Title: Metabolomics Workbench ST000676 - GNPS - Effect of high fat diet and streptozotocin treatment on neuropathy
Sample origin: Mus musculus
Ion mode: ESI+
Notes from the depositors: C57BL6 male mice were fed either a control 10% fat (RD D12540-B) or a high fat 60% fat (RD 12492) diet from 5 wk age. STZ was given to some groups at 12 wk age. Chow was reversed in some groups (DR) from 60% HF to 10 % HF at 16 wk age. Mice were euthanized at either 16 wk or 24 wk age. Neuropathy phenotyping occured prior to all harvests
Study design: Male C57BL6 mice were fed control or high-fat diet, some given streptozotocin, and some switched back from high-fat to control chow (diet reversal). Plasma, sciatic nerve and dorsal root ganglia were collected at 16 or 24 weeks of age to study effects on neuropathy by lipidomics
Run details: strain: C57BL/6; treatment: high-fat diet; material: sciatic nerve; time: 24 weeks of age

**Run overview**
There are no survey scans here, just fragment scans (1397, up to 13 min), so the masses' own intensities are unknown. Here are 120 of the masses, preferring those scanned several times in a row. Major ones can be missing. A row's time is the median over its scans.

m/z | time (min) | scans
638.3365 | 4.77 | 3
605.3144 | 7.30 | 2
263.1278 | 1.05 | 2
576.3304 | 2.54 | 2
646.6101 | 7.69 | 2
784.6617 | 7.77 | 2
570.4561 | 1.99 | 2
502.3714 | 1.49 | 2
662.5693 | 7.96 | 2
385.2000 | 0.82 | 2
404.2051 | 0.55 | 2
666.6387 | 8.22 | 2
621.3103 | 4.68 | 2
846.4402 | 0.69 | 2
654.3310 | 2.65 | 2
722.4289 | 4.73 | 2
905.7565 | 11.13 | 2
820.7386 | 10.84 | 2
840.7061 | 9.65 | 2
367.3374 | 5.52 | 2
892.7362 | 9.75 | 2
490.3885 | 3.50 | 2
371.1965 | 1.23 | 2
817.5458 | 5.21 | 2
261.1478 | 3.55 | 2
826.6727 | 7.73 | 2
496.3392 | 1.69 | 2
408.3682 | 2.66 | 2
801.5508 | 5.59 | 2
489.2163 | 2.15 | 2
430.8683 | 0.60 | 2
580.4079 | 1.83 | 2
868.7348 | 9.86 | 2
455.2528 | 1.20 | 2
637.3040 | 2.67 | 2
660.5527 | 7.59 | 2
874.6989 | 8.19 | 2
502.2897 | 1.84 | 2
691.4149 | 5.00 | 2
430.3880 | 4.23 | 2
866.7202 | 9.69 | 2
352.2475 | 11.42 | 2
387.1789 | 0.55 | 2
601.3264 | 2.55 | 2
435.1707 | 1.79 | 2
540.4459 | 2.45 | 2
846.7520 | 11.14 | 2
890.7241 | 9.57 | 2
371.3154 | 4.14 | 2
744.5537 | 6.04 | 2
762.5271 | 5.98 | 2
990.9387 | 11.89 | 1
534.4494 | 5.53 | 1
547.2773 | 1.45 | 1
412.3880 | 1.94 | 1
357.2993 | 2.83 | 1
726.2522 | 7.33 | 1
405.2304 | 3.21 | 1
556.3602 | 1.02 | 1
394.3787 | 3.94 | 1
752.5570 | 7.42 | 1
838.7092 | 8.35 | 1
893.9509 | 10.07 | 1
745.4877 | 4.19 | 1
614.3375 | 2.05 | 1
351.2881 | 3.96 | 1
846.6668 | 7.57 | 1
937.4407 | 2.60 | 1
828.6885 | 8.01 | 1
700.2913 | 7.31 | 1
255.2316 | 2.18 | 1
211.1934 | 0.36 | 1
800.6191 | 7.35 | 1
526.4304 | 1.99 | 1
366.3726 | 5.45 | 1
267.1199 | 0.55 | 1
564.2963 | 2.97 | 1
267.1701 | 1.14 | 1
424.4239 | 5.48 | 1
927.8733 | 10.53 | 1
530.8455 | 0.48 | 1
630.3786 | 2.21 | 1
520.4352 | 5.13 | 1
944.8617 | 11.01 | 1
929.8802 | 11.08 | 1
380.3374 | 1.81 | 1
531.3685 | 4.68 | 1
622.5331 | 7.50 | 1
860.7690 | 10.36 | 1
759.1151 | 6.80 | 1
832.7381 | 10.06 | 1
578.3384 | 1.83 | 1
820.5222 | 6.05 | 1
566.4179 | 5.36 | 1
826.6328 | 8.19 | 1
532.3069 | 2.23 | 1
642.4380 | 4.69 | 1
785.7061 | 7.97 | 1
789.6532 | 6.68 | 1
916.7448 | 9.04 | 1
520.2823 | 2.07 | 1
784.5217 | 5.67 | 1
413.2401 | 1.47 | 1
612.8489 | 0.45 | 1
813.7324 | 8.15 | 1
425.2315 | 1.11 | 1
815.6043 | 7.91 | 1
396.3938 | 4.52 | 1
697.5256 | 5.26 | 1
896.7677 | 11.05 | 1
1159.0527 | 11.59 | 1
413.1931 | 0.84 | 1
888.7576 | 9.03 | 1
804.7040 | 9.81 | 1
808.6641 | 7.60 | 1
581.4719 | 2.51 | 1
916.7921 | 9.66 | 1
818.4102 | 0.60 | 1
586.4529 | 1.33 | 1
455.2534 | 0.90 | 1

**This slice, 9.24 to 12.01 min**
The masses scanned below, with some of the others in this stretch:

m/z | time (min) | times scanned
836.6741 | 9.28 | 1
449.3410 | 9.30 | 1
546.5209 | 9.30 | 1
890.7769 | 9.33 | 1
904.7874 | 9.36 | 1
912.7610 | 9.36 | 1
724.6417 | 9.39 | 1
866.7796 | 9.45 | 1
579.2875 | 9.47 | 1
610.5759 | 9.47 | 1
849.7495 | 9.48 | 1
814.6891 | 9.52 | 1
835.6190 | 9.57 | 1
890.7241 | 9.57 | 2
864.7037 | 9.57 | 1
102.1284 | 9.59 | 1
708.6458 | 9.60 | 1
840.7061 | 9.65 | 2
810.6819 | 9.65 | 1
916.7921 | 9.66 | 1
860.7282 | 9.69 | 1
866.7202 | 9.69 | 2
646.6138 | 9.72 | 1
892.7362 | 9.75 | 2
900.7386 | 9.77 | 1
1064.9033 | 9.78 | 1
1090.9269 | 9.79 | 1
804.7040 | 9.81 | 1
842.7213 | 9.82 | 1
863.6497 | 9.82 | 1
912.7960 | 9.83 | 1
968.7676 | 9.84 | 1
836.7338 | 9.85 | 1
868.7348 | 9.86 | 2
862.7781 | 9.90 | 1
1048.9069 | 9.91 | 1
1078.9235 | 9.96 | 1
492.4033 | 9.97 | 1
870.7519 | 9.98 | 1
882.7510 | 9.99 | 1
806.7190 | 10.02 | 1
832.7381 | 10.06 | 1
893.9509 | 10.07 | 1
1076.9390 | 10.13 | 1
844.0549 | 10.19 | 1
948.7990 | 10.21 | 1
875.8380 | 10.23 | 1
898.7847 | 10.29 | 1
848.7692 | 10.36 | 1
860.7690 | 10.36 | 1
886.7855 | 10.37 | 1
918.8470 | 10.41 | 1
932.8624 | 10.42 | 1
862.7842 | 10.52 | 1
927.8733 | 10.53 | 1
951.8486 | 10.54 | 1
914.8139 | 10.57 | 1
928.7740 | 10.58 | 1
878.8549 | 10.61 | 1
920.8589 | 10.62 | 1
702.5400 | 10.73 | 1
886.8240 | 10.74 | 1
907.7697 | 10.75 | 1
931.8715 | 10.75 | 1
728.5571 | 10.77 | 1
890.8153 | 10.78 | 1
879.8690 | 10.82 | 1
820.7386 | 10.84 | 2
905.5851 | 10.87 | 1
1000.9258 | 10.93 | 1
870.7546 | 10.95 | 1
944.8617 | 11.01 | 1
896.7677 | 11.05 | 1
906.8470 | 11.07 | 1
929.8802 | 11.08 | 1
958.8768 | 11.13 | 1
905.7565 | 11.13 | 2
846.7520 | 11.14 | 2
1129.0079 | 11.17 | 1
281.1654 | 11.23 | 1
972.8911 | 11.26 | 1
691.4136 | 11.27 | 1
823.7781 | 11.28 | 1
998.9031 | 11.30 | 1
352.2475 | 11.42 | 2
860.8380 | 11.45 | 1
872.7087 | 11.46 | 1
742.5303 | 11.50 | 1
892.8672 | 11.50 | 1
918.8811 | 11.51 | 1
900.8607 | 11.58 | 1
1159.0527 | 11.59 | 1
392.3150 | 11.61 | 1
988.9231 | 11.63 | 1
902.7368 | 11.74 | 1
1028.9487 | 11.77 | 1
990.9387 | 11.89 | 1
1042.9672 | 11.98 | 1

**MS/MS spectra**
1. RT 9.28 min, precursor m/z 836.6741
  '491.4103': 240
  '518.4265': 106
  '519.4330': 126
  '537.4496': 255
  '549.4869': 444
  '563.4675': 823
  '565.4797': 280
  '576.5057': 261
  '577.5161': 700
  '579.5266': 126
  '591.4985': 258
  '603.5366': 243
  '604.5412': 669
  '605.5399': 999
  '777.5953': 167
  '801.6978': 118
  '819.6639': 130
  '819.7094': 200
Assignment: Best ion formula, uncertain: C53H90NO6+. Estimated probability 0.67.
Peak assignments:
605.5399 C38H71NO4+•
603.5366 C39H71O4+
591.4985 C37H67O5+
577.5161 C37H69O4+
565.4797 C35H65O5+
563.4675 C35H63O5+
549.4869 C35H65O4+
537.4496 C33H61O5+
491.4103 C31H55O4+

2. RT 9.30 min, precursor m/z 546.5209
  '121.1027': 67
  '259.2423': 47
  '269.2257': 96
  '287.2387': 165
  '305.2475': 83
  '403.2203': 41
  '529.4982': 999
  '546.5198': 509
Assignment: Tentative formulas, best first: C36H68NO2+, score 0.70. Assuming C36H68NO2+: assigned product ions: 529.4982 C36H65O2+, 305.2475 C20H33O2+, 269.2257 C20H29+, 259.2423 C19H31+. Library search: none.

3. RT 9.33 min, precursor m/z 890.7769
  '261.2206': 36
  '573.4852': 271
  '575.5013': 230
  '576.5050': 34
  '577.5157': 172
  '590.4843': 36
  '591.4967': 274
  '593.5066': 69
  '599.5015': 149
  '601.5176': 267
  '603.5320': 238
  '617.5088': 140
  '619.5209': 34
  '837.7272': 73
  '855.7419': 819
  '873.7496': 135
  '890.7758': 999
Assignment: Best ion formula, uncertain: C55H104NO7+.
Peak assignments:
890.7758 C55H104NO7+ (precursor)
873.7496 C55H101O7+ loss of NH3
855.7419 C55H99O6+ loss of H2O + NH3
603.5320 C39H71O4+
601.5176 C39H69O4+
591.4967 C37H67O5+
577.5157 C37H69O4+
575.5013 C37H67O4+
573.4852 C37H65O4+
261.2206 C18H29O+

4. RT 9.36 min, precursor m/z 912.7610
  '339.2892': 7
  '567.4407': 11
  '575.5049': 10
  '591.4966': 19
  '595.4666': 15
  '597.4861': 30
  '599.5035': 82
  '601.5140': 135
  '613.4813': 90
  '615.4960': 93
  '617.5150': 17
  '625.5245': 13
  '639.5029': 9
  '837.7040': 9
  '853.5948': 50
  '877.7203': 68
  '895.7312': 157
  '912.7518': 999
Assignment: No confident formula. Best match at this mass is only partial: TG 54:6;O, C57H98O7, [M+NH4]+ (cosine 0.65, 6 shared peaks).

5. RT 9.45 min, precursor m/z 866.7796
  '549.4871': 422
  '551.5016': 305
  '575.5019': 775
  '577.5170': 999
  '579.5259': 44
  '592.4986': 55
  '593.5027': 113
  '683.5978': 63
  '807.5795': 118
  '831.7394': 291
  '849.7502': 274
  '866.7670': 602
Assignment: C53H104NO7+; most likely C53H100O7 as [M+NH4]+. No structure assigned. Estimated probability 0.97.
Peak assignments:
849.7502 C53H101O7+ loss of NH3
831.7394 C53H99O6+ loss of H2O + NH3
593.5027 C36H67NO5+•
577.5170 C37H69O4+
551.5016 C35H67O4+
549.4871 C35H65O4+

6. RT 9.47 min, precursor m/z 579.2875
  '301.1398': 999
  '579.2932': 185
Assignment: Best ion formula, uncertain: C32H44NaO8+. This scan alone may not settle the call. Estimated probability 0.81.
Peak assignments:
579.2932 C32H44NaO8+ (precursor)
301.1398 C16H22NaO4+

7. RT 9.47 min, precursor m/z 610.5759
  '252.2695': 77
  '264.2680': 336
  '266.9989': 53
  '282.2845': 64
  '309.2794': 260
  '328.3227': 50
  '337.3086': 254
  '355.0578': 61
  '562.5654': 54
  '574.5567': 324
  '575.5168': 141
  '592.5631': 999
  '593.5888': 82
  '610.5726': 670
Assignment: Level 4: C38H75NO4 | [M+H]+.
Peak assignments:
610.5726 C38H76NO4+ (precursor)
592.5631 C38H74NO3+ loss of H2O
574.5567 C38H72NO2+ loss of 2 H2O
337.3086 C22H41O2+
328.3227 C20H42NO2+
309.2794 C20H37O2+
264.2680 C18H34N+
252.2695 C17H34N+

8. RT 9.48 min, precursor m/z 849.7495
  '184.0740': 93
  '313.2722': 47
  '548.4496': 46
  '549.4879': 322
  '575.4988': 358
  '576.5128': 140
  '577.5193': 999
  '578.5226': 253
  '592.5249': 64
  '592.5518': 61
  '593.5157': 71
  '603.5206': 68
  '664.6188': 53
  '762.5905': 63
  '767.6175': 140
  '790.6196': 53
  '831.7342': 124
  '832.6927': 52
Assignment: Appears at about the same time as scan 5, and together they fit one molecule, C53H100O7, as [M+NH4]+ there and [M+H]+ here. The ion is then C53H101O7+.
Peak assignments:
603.5206 C35H71O7+
593.5157 C37H69O5+
577.5193 C37H69O4+
576.5128 C37H68O4+•
549.4879 C35H65O4+
313.2722 C19H37O3+

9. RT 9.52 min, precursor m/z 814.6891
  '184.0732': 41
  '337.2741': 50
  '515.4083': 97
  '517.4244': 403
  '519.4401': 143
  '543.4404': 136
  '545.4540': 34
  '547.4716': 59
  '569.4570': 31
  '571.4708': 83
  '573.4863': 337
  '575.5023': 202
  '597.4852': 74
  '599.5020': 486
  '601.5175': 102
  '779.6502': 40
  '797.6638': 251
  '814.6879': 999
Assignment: Lipid: TG 48:5 (C51H88O6, [M+NH4]+).
Peak assignments:
814.6879 C51H92NO6+ (precursor)
797.6638 C51H89O6+ loss of NH3
779.6502 C51H87O5+ loss of H2O + NH3
601.5175 C39H69O4+
599.5020 C39H67O4+
597.4852 C39H65O4+
575.5023 C37H67O4+
573.4863 C37H65O4+
571.4708 C37H63O4+
569.4570 C37H61O4+
547.4716 C35H63O4+
545.4540 C35H61O4+
543.4404 C35H59O4+
519.4401 C33H59O4+
517.4244 C33H57O4+
515.4083 C33H55O4+
337.2741 C21H37O3+

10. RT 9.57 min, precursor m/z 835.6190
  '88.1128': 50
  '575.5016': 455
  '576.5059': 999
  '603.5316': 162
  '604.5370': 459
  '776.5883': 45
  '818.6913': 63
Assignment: Comes out with scan 9, and the two masses fit one molecule, C51H88O6, as [M+NH4]+ there and [M+K]+ here. That would make the ion C51H88KO6+.
Peak assignments:
604.5370 C41H73K+•
603.5316 C39H71O4+
576.5059 C39H69K+•
575.5016 C37H67O4+

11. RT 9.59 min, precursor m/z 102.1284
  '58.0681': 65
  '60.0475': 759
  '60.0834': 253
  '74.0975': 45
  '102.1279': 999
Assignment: Best ion formula, uncertain: C6H16N+.

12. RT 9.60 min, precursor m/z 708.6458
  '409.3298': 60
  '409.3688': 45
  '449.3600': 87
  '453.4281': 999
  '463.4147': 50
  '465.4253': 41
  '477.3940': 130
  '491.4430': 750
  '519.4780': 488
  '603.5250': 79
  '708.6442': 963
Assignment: Tentative formulas, best first: C44H86NO5+, score 0.48. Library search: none.

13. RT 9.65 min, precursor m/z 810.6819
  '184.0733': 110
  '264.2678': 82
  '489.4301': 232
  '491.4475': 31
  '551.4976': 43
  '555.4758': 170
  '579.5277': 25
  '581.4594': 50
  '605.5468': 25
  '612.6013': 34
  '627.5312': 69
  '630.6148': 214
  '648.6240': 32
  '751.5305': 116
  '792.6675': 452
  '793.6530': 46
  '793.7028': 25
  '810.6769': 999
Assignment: C48H92NO8+; most likely C48H91NO8 as [M+H]+. No structure assigned. Estimated probability 0.80.
Peak assignments:
810.6769 C48H92NO8+ (precursor)
793.6530 C48H89O8+ loss of NH3
792.6675 C48H90NO7+ loss of H2O
630.6148 C42H80NO2+ loss of C6H12O6
605.5468 C39H73O4+
491.4475 C32H59O3+
489.4301 C32H57O3+
264.2678 C18H34N+

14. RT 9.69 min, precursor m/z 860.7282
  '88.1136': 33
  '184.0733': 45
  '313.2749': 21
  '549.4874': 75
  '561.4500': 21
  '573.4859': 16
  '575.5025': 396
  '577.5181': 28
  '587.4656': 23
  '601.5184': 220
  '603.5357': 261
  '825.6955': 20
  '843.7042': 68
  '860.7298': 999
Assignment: Best ion formula, uncertain: C53H98NO7+.
Peak assignments:
860.7298 C53H98NO7+ (precursor)
843.7042 C53H95O7+ loss of NH3
825.6955 C53H93O6+ loss of H2O + NH3
603.5357 C39H71O4+
601.5184 C39H69O4+
587.4656 C37H63O5+
577.5181 C37H69O4+
575.5025 C37H67O4+
573.4859 C37H65O4+
561.4500 C35H61O5+
549.4874 C35H65O4+
313.2749 C19H37O3+

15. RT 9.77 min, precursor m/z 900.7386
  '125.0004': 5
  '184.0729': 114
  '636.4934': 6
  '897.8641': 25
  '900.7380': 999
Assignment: Probably PC 44:1, C52H102NO8P, as [M+H]+. Estimated probability 0.82.
Peak assignments:
900.7380 C52H103NO8P+ (precursor)
636.4934 C34H71NO7P+
184.0729 C5H15NO4P+
125.0004 C2H6O4P+

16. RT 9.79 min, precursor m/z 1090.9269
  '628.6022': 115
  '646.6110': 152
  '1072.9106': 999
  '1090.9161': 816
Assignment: [M+H]+ of C66H123NO10; a weak lead is CCCCCCC=CCCCCCCCCCC(=O)OC1C(OCC(NC(=O)C(O)CCCCCCCCCCCCCCC=CCCCCCCCC)C(O)C=CCCCCCCCCCCC)OC(CO)C(O)C1O or something close to it. Estimated probability 0.53. Class: Sphingolipids.
Peak assignments:
1090.9161 C66H124NO10+ (precursor)
1072.9106 C66H122NO9+ loss of H2O
646.6110 C42H80NO3+
628.6022 C42H78NO2+

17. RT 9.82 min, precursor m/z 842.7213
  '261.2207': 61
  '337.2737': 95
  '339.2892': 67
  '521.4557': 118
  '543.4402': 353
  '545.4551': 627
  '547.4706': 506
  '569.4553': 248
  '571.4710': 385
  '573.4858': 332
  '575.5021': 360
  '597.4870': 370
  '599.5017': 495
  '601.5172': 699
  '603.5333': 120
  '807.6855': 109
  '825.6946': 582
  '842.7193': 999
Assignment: Lipid: TG 50:5 (C53H92O6, [M+NH4]+).
Peak assignments:
842.7193 C53H96NO6+ (precursor)
825.6946 C53H93O6+ loss of NH3
807.6855 C53H91O5+ loss of H2O + NH3
603.5333 C39H71O4+
601.5172 C39H69O4+
599.5017 C39H67O4+
597.4870 C39H65O4+
575.5021 C37H67O4+
573.4858 C37H65O4+
571.4710 C37H63O4+
569.4553 C37H61O4+
547.4706 C35H63O4+
545.4551 C35H61O4+
543.4402 C35H59O4+
521.4557 C33H61O4+
339.2892 C21H39O3+
337.2737 C21H37O3+
261.2207 C18H29O+

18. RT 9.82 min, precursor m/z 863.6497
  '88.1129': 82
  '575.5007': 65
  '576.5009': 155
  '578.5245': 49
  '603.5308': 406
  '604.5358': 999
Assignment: Comes out with scan 17, and the two masses fit one molecule, C53H92O6, as [M+NH4]+ there and [M+K]+ here. So this ion is probably C53H92KO6+.
Peak assignments:
604.5358 C41H73K+•
603.5308 C39H71O4+
576.5009 C39H69K+•
575.5007 C37H67O4+

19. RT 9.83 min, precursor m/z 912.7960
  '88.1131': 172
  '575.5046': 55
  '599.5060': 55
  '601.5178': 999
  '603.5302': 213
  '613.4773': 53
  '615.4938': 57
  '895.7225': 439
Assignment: Formula only (level 4): ion C58H106NO6+; adduct uncertain.
Peak assignments:
601.5178 C39H69O4+
599.5060 C39H67O4+
575.5046 C37H67O4+

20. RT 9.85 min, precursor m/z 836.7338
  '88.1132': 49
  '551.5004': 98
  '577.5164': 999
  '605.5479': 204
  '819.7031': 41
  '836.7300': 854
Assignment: Best ion formula, uncertain: C51H98NO7+. Estimated probability 0.67.
Peak assignments:
836.7300 C51H98NO7+ (precursor)
819.7031 C51H95O7+ loss of NH3
605.5479 C39H73O4+
577.5164 C37H69O4+
551.5004 C35H67O4+

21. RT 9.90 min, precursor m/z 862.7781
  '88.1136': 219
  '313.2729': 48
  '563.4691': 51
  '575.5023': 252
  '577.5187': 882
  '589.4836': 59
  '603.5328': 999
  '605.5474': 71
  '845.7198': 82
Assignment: C54H104NO6+; most likely C54H100O6 as [M+NH4]+. No structure assigned. Estimated probability 0.94. Class: Glycerolipids.
Peak assignments:
605.5474 C39H73O4+
603.5328 C39H71O4+
577.5187 C37H69O4+
575.5023 C37H67O4+
563.4691 C35H63O5+
313.2729 C19H37O3+

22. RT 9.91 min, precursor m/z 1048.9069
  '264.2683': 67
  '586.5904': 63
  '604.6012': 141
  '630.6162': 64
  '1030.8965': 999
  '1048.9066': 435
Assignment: Best ion formula, uncertain: C64H122NO9+. Estimated probability 0.89. Class: Sphingolipids.
Peak assignments:
1048.9066 C64H122NO9+ (precursor)
1030.8965 C64H120NO8+ loss of H2O
630.6162 C42H80NO2+
604.6012 C40H78NO2+
586.5904 C40H76NO+
264.2683 C18H34N+

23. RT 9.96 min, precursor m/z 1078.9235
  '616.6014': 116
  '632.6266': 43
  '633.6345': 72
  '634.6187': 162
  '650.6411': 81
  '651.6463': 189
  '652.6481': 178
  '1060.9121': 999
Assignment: C65H124NO10+; most likely C65H123NO10 as [M+H]+. No structure assigned. Estimated probability 0.96.
Peak assignments:
1060.9121 C65H122NO9+ loss of H2O
652.6481 C46H84O+•
651.6463 C46H83O+
650.6411 C42H84NO3+
616.6014 C41H78NO2+
Ranked candidates for C65H123NO10 [M+H]+:
CCCCCCC=CCCCCCCCCCC(=O)OC1C(OCC(NC(=O)C(O)CCCCCCCCCCCCCCCCCCCCCC)C(O)C=CCCCCCCCCCCCC)OC(CO)C(O)C1O: 0.23
CCCCCCCCC=CCCCCCCCC(=O)OC1C(OCC(NC(=O)C(O)CCCCCCCCCCCCCCCCCCCCC)C(O)C=CCCCCCCCCCCCCC)OC(CO)C(O)C1O (in silico): 0.03
not listed: 0.74

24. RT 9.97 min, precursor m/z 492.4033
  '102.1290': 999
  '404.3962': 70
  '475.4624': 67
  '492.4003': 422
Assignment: Best ion formula, uncertain: C30H54NO4+. This scan alone may not settle the call.

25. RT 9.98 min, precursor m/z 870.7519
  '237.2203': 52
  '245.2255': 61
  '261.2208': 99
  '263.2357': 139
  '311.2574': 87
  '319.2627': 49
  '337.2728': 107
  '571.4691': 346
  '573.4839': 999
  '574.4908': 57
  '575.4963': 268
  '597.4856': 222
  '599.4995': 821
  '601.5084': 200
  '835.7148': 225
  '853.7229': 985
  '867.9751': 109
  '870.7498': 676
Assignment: Composition C55H100NO6+; not identified further. Estimated probability 1.00.
Peak assignments:
870.7498 C55H100NO6+ (precursor)
853.7229 C55H97O6+ loss of NH3
835.7148 C55H95O5+ loss of H2O + NH3
601.5084 C38H67NO4+•
599.4995 C39H67O4+
597.4856 C39H65O4+
571.4691 C37H63O4+
337.2728 C21H37O3+
319.2627 C21H35O2+
311.2574 C19H35O3+
263.2357 C18H31O+
261.2208 C18H29O+
245.2255 C18H29+
237.2203 C16H29O+

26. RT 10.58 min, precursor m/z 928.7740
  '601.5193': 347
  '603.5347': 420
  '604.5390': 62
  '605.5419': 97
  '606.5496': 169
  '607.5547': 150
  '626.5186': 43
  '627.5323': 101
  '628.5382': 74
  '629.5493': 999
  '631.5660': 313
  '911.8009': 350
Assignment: Best ion formula, uncertain: C56H107KNO6+. Another ion of the same compound would help confirm this. Estimated probability 0.69.
Peak assignments:
631.5660 C41H75O4+
629.5493 C41H73O4+
607.5547 C41H76K+
606.5496 C41H75K+•
603.5347 C39H71O4+
601.5193 C39H69O4+

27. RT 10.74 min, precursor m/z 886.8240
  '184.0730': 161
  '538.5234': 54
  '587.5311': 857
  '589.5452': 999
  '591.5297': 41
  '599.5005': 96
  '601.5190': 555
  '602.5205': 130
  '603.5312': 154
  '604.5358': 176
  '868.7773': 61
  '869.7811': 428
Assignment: Composition C57H108NO5+; not identified further. Estimated probability 0.98.
Peak assignments:
603.5312 C39H71O4+
601.5190 C39H69O4+
589.5452 C38H71NO3+•

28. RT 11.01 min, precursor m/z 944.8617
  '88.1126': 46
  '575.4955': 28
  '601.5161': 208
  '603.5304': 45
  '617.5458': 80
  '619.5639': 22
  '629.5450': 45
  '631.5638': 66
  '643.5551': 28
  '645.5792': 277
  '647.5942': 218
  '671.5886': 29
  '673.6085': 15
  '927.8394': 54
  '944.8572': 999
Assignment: Composition C60H114NO6+; not identified further. Estimated probability 0.99. Class: Glycerolipids.
Peak assignments:
944.8572 C60H114NO6+ (precursor)
927.8394 C60H111O6+ loss of NH3
673.6085 C44H81O4+
647.5942 C42H79O4+
645.5792 C42H77O4+
643.5551 C41H73NO4+•
631.5638 C41H75O4+
619.5639 C40H75O4+
601.5161 C39H69O4+

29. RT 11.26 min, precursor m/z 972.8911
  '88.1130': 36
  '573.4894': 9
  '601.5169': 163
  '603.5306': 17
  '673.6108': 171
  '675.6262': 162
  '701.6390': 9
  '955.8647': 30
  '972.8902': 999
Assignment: Composition C62H118NO6+; not identified further. Estimated probability 1.00.
Peak assignments:
972.8902 C62H118NO6+ (precursor)
955.8647 C62H115O6+ loss of NH3
675.6262 C44H83O4+
673.6108 C44H81O4+
601.5169 C39H69O4+
573.4894 C37H65O4+

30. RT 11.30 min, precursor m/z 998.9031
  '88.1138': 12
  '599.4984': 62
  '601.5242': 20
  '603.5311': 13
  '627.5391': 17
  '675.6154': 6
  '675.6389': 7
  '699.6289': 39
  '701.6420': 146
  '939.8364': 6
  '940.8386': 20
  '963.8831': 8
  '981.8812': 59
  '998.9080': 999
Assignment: [M+NH4]+ of TG 61:4, C64H116O6 (rule-based lipid annotation).
Peak assignments:
998.9080 C64H120NO6+ (precursor)
981.8812 C64H117O6+ loss of NH3
939.8364 C61H111O6+ loss of C3H9N
701.6420 C46H85O4+
699.6289 C46H83O4+
603.5311 C39H71O4+

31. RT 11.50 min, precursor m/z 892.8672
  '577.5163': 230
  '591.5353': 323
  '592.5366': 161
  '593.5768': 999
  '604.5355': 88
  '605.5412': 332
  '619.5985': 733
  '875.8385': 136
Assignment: Composition C57H114NO5+; not identified further. Estimated probability 0.94.
Peak assignments:
875.8385 C57H111O5+ loss of NH3
619.5985 C41H79O3+

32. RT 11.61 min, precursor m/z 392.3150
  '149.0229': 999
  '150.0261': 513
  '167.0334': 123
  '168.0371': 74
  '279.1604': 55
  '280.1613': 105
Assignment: Best ion formula, uncertain: C24H42NO3+. This spectrum alone may not be enough to confirm it. Estimated probability 0.78.
Peak assignments:
149.0229 C8H5O3+

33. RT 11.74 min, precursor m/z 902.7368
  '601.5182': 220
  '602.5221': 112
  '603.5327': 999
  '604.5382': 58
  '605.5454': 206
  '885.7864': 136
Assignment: Best ion formula, uncertain: C55H100NO8+.
Peak assignments:
603.5327 C39H71O4+
601.5182 C39H69O4+

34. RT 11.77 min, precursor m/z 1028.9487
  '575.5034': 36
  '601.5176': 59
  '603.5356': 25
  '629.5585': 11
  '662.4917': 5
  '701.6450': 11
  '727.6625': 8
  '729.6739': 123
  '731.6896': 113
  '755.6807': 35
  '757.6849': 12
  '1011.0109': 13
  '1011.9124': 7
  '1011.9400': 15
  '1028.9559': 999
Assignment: Composition C66H126NO6+; not identified further. Estimated probability 0.99. Class: Glycerolipids.
Peak assignments:
1028.9559 C66H126NO6+ (precursor)
755.6807 C49H89NO4+•
731.6896 C48H91O4+
729.6739 C48H89O4+
727.6625 C48H87O4+
701.6450 C46H85O4+
603.5356 C39H71O4+
601.5176 C39H69O4+
575.5034 C37H67O4+

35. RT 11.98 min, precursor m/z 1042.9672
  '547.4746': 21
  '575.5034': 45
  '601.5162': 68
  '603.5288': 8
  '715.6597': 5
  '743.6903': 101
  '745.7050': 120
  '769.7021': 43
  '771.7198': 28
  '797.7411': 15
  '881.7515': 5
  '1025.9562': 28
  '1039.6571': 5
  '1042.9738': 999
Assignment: Best ion formula, uncertain: C67H128NO6+.
Peak assignments:
1042.9738 C67H128NO6+ (precursor)
797.7411 C53H97O4+
771.7198 C51H95O4+
769.7021 C51H93O4+
745.7050 C49H93O4+
743.6903 C49H91O4+
715.6597 C47H87O4+
601.5162 C39H69O4+
575.5034 C37H67O4+

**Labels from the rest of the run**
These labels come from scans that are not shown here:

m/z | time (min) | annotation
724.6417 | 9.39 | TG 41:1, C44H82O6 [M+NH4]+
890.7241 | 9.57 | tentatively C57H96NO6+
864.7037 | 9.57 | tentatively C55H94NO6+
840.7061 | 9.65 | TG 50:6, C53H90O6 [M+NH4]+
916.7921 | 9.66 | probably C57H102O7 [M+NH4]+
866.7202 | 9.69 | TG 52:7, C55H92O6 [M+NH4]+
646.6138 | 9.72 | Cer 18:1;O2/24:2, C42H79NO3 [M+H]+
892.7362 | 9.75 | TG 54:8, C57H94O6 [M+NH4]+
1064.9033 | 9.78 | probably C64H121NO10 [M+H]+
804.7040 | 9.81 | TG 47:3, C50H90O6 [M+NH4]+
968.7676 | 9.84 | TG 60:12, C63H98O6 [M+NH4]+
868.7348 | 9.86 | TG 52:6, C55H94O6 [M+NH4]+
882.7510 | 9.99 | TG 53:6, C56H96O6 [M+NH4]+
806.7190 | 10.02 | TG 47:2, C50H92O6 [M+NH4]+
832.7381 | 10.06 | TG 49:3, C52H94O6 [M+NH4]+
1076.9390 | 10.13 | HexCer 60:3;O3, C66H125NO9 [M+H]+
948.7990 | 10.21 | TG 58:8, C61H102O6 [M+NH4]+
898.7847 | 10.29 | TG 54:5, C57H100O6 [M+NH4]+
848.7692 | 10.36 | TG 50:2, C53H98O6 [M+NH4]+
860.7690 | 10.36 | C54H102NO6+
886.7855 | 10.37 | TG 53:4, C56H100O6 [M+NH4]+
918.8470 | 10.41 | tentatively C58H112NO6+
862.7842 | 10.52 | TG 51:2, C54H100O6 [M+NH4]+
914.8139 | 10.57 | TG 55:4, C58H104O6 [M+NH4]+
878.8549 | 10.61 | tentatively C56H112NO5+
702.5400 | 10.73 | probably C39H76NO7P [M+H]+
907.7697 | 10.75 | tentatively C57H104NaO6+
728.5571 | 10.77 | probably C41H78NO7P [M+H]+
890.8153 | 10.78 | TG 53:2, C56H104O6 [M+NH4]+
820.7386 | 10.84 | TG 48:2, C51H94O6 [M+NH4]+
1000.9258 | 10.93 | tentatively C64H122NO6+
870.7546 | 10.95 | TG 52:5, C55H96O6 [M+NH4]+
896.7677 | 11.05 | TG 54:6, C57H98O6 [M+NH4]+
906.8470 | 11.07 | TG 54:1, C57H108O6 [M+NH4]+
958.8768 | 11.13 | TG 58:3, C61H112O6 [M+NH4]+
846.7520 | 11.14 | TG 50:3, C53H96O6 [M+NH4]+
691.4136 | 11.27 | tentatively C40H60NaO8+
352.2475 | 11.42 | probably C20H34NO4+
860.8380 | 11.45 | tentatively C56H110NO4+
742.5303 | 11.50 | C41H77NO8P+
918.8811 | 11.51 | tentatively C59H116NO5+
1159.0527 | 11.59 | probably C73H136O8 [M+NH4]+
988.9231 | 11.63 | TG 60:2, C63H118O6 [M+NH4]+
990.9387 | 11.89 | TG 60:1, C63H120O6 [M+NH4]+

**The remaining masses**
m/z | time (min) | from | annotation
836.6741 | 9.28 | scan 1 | tentatively C53H90NO6+
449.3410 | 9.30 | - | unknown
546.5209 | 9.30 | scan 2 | unknown
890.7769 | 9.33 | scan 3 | tentatively C55H104NO7+
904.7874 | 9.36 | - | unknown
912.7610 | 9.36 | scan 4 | unknown
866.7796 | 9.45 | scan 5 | probably C53H100O7 [M+NH4]+
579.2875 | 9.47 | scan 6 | tentatively C32H44NaO8+
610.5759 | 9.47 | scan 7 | probably C38H75NO4 [M+H]+
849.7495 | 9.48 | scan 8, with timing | probably [M+H]+ of the molecule that gives 866.7796 (C53H100O7)
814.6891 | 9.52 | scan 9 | TG 48:5, C51H88O6 [M+NH4]+
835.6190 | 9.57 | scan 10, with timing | probably [M+K]+ of the molecule that gives 814.6891 (TG 48:5)
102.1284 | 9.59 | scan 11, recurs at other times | tentatively C6H16N+ (perhaps background, or a peak's tail)
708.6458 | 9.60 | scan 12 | unknown
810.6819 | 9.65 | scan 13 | probably C48H91NO8 [M+H]+
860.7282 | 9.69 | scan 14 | tentatively C53H98NO7+
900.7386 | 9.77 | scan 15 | likely PC 44:1, C52H102NO8P [M+H]+
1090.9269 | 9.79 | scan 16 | tentatively CCCCCCC=CCCCCCCCCCC(=O)OC1C(OCC(NC(=O)C(O)CCCCCCCCCCCCCCC=CCCCCCCCC)C(O)C=CCCCCCCCCCCC)OC(CO)C(O)C1O or an isomer, C66H123NO10 [M+H]+
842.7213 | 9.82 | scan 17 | TG 50:5, C53H92O6 [M+NH4]+
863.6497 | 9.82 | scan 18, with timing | probably [M+K]+ of the molecule that gives 842.7213 (TG 50:5)
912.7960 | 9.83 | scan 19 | C58H106NO6+
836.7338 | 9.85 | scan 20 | tentatively C51H98NO7+
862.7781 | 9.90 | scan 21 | probably C54H100O6 [M+NH4]+
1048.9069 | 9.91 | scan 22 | tentatively C64H122NO9+
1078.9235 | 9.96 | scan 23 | probably C65H123NO10 [M+H]+
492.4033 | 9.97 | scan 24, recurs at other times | tentatively C30H54NO4+ (perhaps background, or a peak's tail)
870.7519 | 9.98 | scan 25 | C55H100NO6+
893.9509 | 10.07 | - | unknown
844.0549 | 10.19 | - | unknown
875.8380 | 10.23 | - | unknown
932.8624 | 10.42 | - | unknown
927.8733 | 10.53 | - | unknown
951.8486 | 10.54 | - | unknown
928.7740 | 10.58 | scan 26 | tentatively C56H107KNO6+
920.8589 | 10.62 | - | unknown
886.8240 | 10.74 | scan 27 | C57H108NO5+
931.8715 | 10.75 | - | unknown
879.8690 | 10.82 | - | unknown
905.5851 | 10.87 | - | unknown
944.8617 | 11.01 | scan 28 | C60H114NO6+
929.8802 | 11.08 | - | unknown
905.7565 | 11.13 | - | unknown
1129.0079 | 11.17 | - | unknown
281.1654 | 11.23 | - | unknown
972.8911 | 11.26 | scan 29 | C62H118NO6+
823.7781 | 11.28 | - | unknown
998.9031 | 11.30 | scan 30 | TG 61:4, C64H116O6 [M+NH4]+
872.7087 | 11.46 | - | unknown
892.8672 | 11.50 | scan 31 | C57H114NO5+
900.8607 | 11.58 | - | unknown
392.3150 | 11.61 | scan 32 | tentatively C24H42NO3+
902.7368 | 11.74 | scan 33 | tentatively C55H100NO8+
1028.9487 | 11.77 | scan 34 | C66H126NO6+
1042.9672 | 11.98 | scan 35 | tentatively C67H128NO6+

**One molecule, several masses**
- At 9.45 min, 2 masses probably come from one molecule, C53H100O7: 866.7796 [M+NH4]+ and 849.7495 [M+H]+.
- At 9.52 min, 2 masses probably come from one molecule, TG 48:5 (C51H88O6): 814.6891 [M+NH4]+ and 835.6190 [M+K]+.
- At 9.82 min, 2 masses probably come from one molecule, TG 50:5 (C53H92O6): 842.7213 [M+NH4]+ and 863.6497 [M+K]+.